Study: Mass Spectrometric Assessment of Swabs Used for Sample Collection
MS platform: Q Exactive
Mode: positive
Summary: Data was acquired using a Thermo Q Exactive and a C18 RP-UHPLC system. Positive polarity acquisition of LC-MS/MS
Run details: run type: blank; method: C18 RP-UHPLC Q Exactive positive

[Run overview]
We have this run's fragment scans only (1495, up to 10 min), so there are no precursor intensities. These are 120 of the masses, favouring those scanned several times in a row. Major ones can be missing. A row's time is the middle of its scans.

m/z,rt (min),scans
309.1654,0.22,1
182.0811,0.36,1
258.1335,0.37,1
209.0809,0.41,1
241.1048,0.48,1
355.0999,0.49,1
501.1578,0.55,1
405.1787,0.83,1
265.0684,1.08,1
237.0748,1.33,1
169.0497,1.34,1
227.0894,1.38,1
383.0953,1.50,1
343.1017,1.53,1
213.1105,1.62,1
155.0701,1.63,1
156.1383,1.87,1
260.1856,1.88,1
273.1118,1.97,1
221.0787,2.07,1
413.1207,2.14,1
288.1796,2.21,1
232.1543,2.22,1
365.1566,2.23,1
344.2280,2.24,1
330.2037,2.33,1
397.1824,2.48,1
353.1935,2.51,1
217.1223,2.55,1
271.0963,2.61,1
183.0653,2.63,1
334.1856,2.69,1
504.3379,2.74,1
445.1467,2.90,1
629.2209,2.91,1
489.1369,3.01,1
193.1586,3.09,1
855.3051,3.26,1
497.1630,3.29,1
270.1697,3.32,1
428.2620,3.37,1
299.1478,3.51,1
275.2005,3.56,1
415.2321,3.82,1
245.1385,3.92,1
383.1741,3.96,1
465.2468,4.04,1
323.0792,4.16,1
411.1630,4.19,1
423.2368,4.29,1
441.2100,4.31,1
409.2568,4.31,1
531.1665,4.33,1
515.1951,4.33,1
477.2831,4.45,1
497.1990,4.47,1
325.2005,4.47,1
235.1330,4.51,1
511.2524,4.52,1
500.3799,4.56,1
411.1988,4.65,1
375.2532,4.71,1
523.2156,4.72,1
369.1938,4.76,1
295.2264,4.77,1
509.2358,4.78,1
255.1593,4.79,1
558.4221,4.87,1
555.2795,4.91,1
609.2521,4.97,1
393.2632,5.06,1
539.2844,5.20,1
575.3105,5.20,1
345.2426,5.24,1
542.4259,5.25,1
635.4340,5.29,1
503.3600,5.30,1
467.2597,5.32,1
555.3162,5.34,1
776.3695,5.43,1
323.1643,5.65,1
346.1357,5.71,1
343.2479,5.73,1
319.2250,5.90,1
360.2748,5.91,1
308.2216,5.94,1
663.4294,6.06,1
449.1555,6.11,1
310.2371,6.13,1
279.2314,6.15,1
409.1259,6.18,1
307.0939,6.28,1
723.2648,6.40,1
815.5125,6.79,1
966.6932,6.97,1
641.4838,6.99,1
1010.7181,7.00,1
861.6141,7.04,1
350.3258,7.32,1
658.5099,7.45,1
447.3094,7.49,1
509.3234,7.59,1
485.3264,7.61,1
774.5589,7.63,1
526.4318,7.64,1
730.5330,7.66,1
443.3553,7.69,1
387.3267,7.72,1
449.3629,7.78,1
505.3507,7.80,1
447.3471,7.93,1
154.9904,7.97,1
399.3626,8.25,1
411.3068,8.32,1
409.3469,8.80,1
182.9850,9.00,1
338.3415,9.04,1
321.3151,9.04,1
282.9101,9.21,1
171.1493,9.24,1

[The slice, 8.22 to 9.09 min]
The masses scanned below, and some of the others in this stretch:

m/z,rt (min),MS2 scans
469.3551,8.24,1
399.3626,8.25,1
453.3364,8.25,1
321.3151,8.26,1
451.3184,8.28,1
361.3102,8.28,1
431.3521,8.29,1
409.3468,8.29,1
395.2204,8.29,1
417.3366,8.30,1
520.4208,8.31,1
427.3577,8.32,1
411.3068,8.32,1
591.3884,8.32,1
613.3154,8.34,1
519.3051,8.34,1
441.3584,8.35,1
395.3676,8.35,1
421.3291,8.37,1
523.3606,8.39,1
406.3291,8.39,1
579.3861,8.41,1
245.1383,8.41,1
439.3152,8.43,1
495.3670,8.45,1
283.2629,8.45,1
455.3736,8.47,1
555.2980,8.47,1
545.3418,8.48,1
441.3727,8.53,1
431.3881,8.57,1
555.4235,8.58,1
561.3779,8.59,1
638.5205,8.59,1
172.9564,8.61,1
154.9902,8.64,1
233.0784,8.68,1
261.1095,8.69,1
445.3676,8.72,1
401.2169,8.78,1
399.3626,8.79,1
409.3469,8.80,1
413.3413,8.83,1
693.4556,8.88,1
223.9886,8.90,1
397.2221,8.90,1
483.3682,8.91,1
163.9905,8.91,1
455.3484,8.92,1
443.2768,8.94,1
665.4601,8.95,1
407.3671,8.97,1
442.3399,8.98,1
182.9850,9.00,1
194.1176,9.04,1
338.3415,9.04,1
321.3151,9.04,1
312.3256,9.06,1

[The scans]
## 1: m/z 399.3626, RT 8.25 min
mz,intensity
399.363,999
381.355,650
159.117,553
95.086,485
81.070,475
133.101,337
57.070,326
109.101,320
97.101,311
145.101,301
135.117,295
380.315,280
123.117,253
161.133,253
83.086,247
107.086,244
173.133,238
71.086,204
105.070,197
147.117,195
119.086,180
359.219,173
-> The ion is C28H47O+. Estimated probability 1.00. Likely class: Steroids and steroid derivatives.
Annotated peaks: 57.070 C4H9+ | 71.086 C5H11+ | 81.070 C6H9+ | 83.086 C6H11+ | 95.086 C7H11+ | 97.101 C7H13+ | 105.070 C8H9+ | 107.086 C8H11+ | 109.101 C8H13+ | 119.086 C9H11+ | 123.117 C9H15+ | 133.101 C10H13+ | 135.117 C10H15+ | 145.101 C11H13+ | 147.117 C11H15+ | 159.117 C12H15+ | 161.133 C12H17+ | 173.133 C13H17+ | 399.363 precursor

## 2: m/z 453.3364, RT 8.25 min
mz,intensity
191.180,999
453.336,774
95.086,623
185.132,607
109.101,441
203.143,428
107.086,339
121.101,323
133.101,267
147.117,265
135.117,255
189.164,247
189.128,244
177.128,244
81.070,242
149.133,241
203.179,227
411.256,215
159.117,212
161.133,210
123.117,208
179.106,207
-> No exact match. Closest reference: Ursolic acid, CC1CCC2(C(=O)O)CCC3(C)C(=CCC4C5(C)CCC(O)C(C)(C)C5CCC43C)C2C1C ([M+H-H2O]+ 439.3571), shifted by +13.9793 (+O -H2). (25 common, 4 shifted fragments) That gives C30H45O3+. The link is tentative.
Annotated peaks: 81.070 C6H9+ | 95.086 C7H11+ | 107.086 C8H11+ | 109.101 C8H13+ | 121.101 C9H13+ | 123.117 C9H15+ | 133.101 C10H13+ | 135.117 C10H15+ | 147.117 C11H15+ | 149.133 C11H17+ | 159.117 C12H15+ | 161.133 C12H17+ | 177.128 C12H17O+ | 189.128 C13H17O+ | 189.164 C14H21+ | 191.180 C14H23+ | 203.143 C14H19O+ | 203.179 C15H23+ | 453.336 precursor

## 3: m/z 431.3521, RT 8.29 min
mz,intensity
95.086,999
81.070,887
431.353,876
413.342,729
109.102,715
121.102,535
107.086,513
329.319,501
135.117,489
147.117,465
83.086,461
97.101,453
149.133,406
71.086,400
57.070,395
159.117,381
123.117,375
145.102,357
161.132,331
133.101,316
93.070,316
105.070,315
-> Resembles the [M+H-H2O]+ spectrum of 22R-hydroxycholesterol (LMST01010086) (CC(C)CCC(O)C(C)C1CCC2C3CC=C4CC(O)CCC4(C)C3CCC12C, m/z 385.3465); the precursor differs by +CH2O2. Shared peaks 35, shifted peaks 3. That gives C28H47O3+. Treat the relationship as a lead only.
Annotated peaks: 57.070 C4H9+ | 71.086 C5H11+ | 81.070 C6H9+ | 83.086 C6H11+ | 93.070 C7H9+ | 95.086 C7H11+ | 97.101 C7H13+ | 105.070 C8H9+ | 107.086 C8H11+ | 109.102 C8H13+ | 121.102 C9H13+ | 123.117 C9H15+ | 133.101 C10H13+ | 135.117 C10H15+ | 145.102 C11H13+ | 147.117 C11H15+ | 149.133 C11H17+ | 159.117 C12H15+ | 161.132 C12H17+ | 413.342 C28H45O2+ loss of H2O | 431.353 precursor

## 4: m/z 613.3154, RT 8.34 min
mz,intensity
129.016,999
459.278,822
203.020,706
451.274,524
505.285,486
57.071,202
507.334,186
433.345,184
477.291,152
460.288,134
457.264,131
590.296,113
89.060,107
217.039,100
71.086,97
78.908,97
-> Fragments with one fitting formula: 89.060 C4H9O2+, 71.086 C5H11+.

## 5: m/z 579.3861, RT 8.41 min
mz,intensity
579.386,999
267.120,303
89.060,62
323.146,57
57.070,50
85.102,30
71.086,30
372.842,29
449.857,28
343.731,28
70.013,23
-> Ion formula probably C31H56NaO8+.
Annotated peaks: 57.070 C4H9+ | 71.086 C5H11+ | 85.102 C6H13+ | 267.120 C12H20NaO5+ | 323.146 C15H24NaO6+ | 579.386 precursor

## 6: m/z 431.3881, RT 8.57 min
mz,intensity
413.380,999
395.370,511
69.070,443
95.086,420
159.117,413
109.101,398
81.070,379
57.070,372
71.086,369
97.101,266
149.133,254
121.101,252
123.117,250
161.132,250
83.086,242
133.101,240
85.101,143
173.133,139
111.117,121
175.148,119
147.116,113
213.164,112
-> C29H51O2+; most likely C29H50O2 as [M+H]+. No structure assigned. Estimated probability 0.94. Likely class: Steroids and steroid derivatives.
Annotated peaks: 57.070 C4H9+ | 69.070 C5H9+ | 71.086 C5H11+ | 81.070 C6H9+ | 83.086 C6H11+ | 85.101 C6H13+ | 95.086 C7H11+ | 97.101 C7H13+ | 109.101 C8H13+ | 111.117 C8H15+ | 121.101 C9H13+ | 123.117 C9H15+ | 133.101 C10H13+ | 147.116 C11H15+ | 149.133 C11H17+ | 159.117 C12H15+ | 161.132 C12H17+ | 173.133 C13H17+ | 175.148 C13H19+ | 213.164 C16H21+
Ranked candidates for C29H50O2 [M+H]+: Stigmast-4-ene-3,6-diol, CCC(CCC(C)C1CCC2C3CC(O)C4=CC(O)CCC4(C)C3CCC12C)C(C)C (0.19) | CCC(CCC(C)C1CCC2C3CC4OC45CC(O)CCC5(C)C3CCC12C)C(C)C (0.04) | 24-Ethylcholest-14-ene-3,16-diol, CCC(CCC(C)C1C(O)C=C2C3CCC4CC(O)CCC4(C)C3CCC21C)C(C)C (0.04) | something else (0.73)

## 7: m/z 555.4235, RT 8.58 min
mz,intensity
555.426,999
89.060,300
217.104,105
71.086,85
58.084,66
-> Ion formula probably C30H60NaO7+. Estimated probability 0.61.
Annotated peaks: 71.086 C5H11+ | 217.104 C8H18NaO5+ | 555.426 precursor

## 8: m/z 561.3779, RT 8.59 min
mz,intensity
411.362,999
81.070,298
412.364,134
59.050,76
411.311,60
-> Ion formula probably C33H53O7+. Estimated probability 0.54.
Annotated peaks: 59.050 C3H7O+ | 81.070 C6H9+ | 411.311 C24H43O5+ | 411.362 C29H47O+
Ranked candidates for C33H52O7 [M+H]+: CCC(CCC(C)C1CCC2C3C(=O)C=C4CC(OC(=O)C(O)C(O)C(=O)O)CCC4(C)C3CCC12C)C(C)C (in silico) (0.13) | something else (0.87)

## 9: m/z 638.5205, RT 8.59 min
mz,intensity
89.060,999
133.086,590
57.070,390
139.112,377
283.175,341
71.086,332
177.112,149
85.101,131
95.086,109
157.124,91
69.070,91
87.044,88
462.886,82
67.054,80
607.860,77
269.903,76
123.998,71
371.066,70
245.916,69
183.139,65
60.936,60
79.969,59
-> Ion formula probably C34H72NO9+. This spectrum alone may not be enough to confirm it. Estimated probability 0.60.
Annotated peaks: 57.070 C4H9+ | 67.054 C5H7+ | 69.070 C5H9+ | 71.086 C5H11+ | 85.101 C6H13+ | 87.044 C4H7O2+ | 95.086 C7H11+ | 139.112 C9H15O+ | 183.139 C11H19O2+ | 283.175 C12H27O7+
Ranked candidates for C34H68O9 [M+NH4]+: CCCCCCCCCCCCCCCCCCCC(=O)OCCOCCOCCOCCOCCOCCOCCO (in silico) (0.10) | something else (0.90)

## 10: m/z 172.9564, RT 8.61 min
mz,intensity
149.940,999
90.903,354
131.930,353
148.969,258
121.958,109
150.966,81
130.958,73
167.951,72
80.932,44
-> Reads as inorganic or metal-containing ion. Estimated probability 0.80.

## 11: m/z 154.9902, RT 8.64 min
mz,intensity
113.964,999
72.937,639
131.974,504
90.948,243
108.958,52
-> Reads as inorganic or metal-containing ion. Estimated probability 0.80.

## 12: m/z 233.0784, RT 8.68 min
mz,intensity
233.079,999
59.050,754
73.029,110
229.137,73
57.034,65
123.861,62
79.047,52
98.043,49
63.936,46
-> Ion formula probably C11H14NaO4+. Another ion of the same compound would help confirm this. Estimated probability 0.59.
Annotated peaks: 57.034 C3H5O+ | 59.050 C3H7O+ | 73.029 C3H5O2+ | 233.079 precursor

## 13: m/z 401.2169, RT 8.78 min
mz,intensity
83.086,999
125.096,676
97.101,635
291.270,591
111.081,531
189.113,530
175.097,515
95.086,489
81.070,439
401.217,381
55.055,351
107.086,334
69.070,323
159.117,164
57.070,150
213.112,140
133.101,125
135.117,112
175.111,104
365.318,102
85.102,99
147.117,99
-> Ion formula probably C20H33O8+. Estimated probability 0.60.
Annotated peaks: 55.055 C4H7+ | 57.070 C4H9+ | 69.070 C5H9+ | 81.070 C6H9+ | 83.086 C6H11+ | 85.102 C6H13+ | 95.086 C7H11+ | 97.101 C7H13+ | 107.086 C8H11+ | 111.081 C7H11O+ | 125.096 C8H13O+ | 133.101 C10H13+ | 135.117 C10H15+ | 147.117 C11H15+ | 159.117 C12H15+ | 175.097 C8H15O4+ | 175.111 C12H15O+ | 189.113 C9H17O4+ | 213.112 C11H17O4+ | 401.217 precursor

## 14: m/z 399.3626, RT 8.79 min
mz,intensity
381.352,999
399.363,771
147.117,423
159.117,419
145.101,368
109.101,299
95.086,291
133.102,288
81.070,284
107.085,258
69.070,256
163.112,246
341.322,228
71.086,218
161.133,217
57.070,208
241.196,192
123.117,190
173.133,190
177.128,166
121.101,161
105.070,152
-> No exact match. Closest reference: 7alpha-Hydroxycholesterol, CC(C)CCCC(C)C1CCC2C3C(O)C=C4CC(O)CCC4(C)C3CCC12C ([M+H-H2O]+ 385.3465), shifted by +14.0157 (+CH2). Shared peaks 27, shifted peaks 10. That gives C28H47O+. Likely change: one more CH2 (methylated form or homolog). The scaffold is a hypothesis.
Annotated peaks: 57.070 C4H9+ | 69.070 C5H9+ | 71.086 C5H11+ | 81.070 C6H9+ | 95.086 C7H11+ | 105.070 C8H9+ | 107.085 C8H11+ | 109.101 C8H13+ | 121.101 C9H13+ | 123.117 C9H15+ | 133.102 C10H13+ | 145.101 C11H13+ | 147.117 C11H15+ | 159.117 C12H15+ | 161.133 C12H17+ | 173.133 C13H17+ | 177.128 C12H17O+ | 241.196 C18H25+ | 381.352 C28H45+ loss of H2O | 399.363 precursor

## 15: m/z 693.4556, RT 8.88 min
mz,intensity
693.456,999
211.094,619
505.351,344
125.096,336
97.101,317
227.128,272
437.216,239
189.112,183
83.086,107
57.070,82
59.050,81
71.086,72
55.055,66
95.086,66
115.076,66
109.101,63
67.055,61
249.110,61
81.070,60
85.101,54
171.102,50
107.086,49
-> Ion formula probably C37H66NaO10+.
Annotated peaks: 55.055 C4H7+ | 57.070 C4H9+ | 59.050 C3H7O+ | 67.055 C5H7+ | 71.086 C5H11+ | 81.070 C6H9+ | 83.086 C6H11+ | 85.101 C6H13+ | 95.086 C7H11+ | 97.101 C7H13+ | 107.086 C8H11+ | 109.101 C8H13+ | 115.076 C6H11O2+ | 125.096 C8H13O+ | 171.102 C9H15O3+ | 189.112 C9H17O4+ | 211.094 C9H16NaO4+ | 227.128 C12H19O4+ | 249.110 C12H18NaO4+ | 437.216 C21H34NaO8+ | 505.351 C28H50NaO6+ | 693.456 precursor

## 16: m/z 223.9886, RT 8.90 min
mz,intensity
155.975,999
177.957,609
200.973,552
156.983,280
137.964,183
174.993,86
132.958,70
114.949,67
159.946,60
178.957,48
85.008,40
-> Reads as inorganic or metal-containing ion. Estimated probability 0.80.

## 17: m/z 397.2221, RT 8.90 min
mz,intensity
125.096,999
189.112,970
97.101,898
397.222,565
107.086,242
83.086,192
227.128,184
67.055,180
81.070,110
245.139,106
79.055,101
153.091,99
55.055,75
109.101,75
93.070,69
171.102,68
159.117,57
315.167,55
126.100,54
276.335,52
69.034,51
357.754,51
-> Ion formula probably C21H33O7+. This spectrum alone may not be enough to confirm it. Estimated probability 0.54.
Annotated peaks: 55.055 C4H7+ | 67.055 C5H7+ | 69.034 C4H5O+ | 79.055 C6H7+ | 81.070 C6H9+ | 83.086 C6H11+ | 93.070 C7H9+ | 97.101 C7H13+ | 107.086 C8H11+ | 109.101 C8H13+ | 125.096 C8H13O+ | 153.091 C9H13O2+ | 159.117 C12H15+ | 171.102 C9H15O3+ | 189.112 C9H17O4+ | 227.128 C12H19O4+ | 245.139 C12H21O5+ | 397.222 precursor

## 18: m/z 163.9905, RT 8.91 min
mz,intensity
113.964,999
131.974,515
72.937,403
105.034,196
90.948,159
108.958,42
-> Reads as inorganic or metal-containing ion. Estimated probability 0.80.

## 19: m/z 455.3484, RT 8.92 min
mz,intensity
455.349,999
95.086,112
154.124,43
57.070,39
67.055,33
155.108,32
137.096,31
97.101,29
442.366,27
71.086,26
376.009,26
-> Fragments with one fitting formula: 97.101 C7H13+, 95.086 C7H11+, 71.086 C5H11+, 67.055 C5H7+, 57.070 C4H9+.

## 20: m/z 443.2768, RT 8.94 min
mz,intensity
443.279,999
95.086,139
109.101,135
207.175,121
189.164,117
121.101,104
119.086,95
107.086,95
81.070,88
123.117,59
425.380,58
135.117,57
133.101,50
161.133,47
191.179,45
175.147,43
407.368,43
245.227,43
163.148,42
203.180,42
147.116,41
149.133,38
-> Ion formula probably C25H40NaO5+. Estimated probability 0.69.
Annotated peaks: 81.070 C6H9+ | 95.086 C7H11+ | 107.086 C8H11+ | 109.101 C8H13+ | 119.086 C9H11+ | 121.101 C9H13+ | 123.117 C9H15+ | 133.101 C10H13+ | 135.117 C10H15+ | 147.116 C11H15+ | 149.133 C11H17+ | 161.133 C12H17+ | 163.148 C12H19+ | 175.147 C13H19+ | 189.164 C14H21+ | 191.179 C14H23+ | 203.180 C15H23+ | 207.175 C14H23O+ | 245.227 C18H29+ | 443.279 precursor

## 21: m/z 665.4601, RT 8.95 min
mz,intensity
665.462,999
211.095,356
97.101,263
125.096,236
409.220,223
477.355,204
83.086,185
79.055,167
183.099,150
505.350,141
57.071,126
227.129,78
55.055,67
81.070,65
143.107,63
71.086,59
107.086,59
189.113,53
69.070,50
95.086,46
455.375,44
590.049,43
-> Ion formula probably C36H66NaO9+.
Annotated peaks: 55.055 C4H7+ | 57.071 C4H9+ | 69.070 C5H9+ | 71.086 C5H11+ | 79.055 C6H7+ | 81.070 C6H9+ | 83.086 C6H11+ | 95.086 C7H11+ | 97.101 C7H13+ | 107.086 C8H11+ | 125.096 C8H13O+ | 143.107 C8H15O2+ | 183.099 C8H16NaO3+ | 189.113 C9H17O4+ | 211.095 C9H16NaO4+ | 227.129 C12H19O4+ | 409.220 C20H34NaO7+ | 455.375 C27H51O5+ | 477.355 C27H50NaO5+ | 505.350 C28H50NaO6+ | 665.462 precursor

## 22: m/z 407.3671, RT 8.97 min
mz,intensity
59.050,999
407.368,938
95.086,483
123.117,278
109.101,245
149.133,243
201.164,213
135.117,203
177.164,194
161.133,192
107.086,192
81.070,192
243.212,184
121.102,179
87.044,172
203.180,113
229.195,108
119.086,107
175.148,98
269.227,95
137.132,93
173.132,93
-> The ion is C30H47+. Estimated probability 0.97.
Annotated peaks: 81.070 C6H9+ | 95.086 C7H11+ | 107.086 C8H11+ | 109.101 C8H13+ | 119.086 C9H11+ | 121.102 C9H13+ | 123.117 C9H15+ | 135.117 C10H15+ | 137.132 C10H17+ | 149.133 C11H17+ | 161.133 C12H17+ | 173.132 C13H17+ | 175.148 C13H19+ | 177.164 C13H21+ | 201.164 C15H21+ | 203.180 C15H23+ | 229.195 C17H25+ | 243.212 C18H27+ | 269.227 C20H29+ | 407.368 precursor

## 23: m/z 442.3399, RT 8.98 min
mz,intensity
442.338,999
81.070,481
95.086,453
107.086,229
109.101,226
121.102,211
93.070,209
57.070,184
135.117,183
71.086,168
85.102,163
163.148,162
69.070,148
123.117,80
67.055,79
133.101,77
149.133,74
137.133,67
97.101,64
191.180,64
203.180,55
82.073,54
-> Fragments with one fitting formula: 163.148 C12H19+, 149.133 C11H17+, 137.133 C10H17+, 135.117 C10H15+, 133.101 C10H13+, 123.117 C9H15+, 121.102 C9H13+, 109.101 C8H13+, 107.086 C8H11+, 97.101 C7H13+, 95.086 C7H11+, 93.070 C7H9+, 85.102 C6H13+, 81.070 C6H9+, 71.086 C5H11+, 69.070 C5H9+, 67.055 C5H7+, 57.070 C4H9+.

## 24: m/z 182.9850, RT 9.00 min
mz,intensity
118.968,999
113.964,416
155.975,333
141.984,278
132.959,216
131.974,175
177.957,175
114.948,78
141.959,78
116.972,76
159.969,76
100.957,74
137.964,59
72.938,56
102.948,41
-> Reads as inorganic or metal-containing ion. Estimated probability 0.80.

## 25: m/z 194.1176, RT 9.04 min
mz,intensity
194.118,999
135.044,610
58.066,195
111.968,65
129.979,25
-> [M]+ of C11H16NO2; best candidate, uncertain: (4-carboxyphenyl)methyl-trimethylazanium, C[N+](C)(C)Cc1ccc(C(=O)O)cc1. Estimated probability 0.58.
Annotated peaks: 58.066 C3H8N+ | 135.044 C8H7O2+ loss of C3H9N | 194.118 precursor
Ranked candidates for C11H16NO2 [M]+: (4-carboxyphenyl)methyl-trimethylazanium, C[N+](C)(C)Cc1ccc(C(=O)O)cc1 (0.58) | (3-carboxyphenyl)methyl-trimethylazanium, C[N+](C)(C)Cc1cccc(C(=O)O)c1 (0.06) | something else (0.36)

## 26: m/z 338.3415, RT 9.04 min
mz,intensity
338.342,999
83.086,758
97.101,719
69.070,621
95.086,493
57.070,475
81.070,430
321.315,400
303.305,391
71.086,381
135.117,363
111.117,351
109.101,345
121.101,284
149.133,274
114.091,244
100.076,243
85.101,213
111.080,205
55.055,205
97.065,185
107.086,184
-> C22H44NO+; most likely C22H43NO as [M+H]+. No structure assigned. Estimated probability 0.95. Likely class: Fatty Acyls.
Annotated peaks: 55.055 C4H7+ | 57.070 C4H9+ | 69.070 C5H9+ | 71.086 C5H11+ | 81.070 C6H9+ | 83.086 C6H11+ | 85.101 C6H13+ | 95.086 C7H11+ | 97.065 C6H9O+ | 97.101 C7H13+ | 100.076 C5H10NO+ | 107.086 C8H11+ | 109.101 C8H13+ | 111.080 C7H11O+ | 111.117 C8H15+ | 114.091 C6H12NO+ | 121.101 C9H13+ | 135.117 C10H15+ | 149.133 C11H17+ | 303.305 C22H39+ loss of H2O + NH3 | 321.315 C22H41O+ loss of NH3 | 338.342 precursor

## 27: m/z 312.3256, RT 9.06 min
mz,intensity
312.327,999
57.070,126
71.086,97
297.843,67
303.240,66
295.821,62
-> The ion is C20H42NO+. Estimated probability 0.99.
Annotated peaks: 57.070 C4H9+ | 71.086 C5H11+ | 312.327 precursor

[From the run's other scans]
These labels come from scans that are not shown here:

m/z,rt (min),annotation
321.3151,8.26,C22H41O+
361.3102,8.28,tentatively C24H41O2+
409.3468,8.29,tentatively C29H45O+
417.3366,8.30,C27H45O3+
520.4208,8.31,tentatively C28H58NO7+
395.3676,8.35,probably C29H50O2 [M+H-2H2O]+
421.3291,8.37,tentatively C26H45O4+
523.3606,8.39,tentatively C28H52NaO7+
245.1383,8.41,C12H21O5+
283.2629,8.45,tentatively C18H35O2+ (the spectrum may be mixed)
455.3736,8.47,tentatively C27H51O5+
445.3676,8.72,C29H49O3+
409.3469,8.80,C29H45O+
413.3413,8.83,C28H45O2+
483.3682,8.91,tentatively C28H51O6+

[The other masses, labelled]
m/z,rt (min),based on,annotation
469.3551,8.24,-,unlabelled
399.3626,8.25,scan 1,C28H47O+
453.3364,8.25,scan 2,C30H45O3+
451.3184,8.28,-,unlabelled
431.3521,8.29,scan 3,C28H47O3+
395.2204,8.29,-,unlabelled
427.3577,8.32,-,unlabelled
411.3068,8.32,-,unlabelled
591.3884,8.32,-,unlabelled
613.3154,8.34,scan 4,unlabelled
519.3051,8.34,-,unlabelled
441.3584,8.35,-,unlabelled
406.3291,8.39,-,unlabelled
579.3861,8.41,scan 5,tentatively C31H56NaO8+
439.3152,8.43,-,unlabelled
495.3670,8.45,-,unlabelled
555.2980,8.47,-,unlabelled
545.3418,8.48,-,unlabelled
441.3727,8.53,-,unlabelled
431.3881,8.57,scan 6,probably C29H50O2 [M+H]+
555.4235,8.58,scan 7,tentatively C30H60NaO7+
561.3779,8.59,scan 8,tentatively C33H53O7+
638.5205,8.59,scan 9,tentatively C34H72NO9+
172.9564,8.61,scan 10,probably an inorganic or metal-containing ion
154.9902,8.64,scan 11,probably an inorganic or metal-containing ion
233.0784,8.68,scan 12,tentatively C11H14NaO4+
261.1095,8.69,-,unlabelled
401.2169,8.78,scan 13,tentatively C20H33O8+
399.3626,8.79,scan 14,C28H47O+
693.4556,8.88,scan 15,tentatively C37H66NaO10+
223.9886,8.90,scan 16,probably an inorganic or metal-containing ion
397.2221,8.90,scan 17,tentatively C21H33O7+
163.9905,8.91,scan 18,probably an inorganic or metal-containing ion
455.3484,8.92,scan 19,unlabelled
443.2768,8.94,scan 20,tentatively C25H40NaO5+
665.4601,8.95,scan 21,tentatively C36H66NaO9+
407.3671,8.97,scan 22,C30H47+
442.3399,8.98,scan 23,unlabelled
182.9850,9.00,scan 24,probably an inorganic or metal-containing ion
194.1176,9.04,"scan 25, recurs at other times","tentatively (4-carboxyphenyl)methyl-trimethylazanium, C11H16NO2 [M]+, usually a lab contaminant (perhaps background, or a peak's tail)"
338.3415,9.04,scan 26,probably C22H43NO [M+H]+
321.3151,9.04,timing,probably [M+H-NH3]+ of the molecule that gives 338.3415 (C22H43NO)
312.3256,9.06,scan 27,C20H42NO+

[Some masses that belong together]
- At 9.04 min, 2 masses probably come from one molecule, C22H43NO: 338.3415 [M+H]+ and 321.3151 [M+H-NH3]+.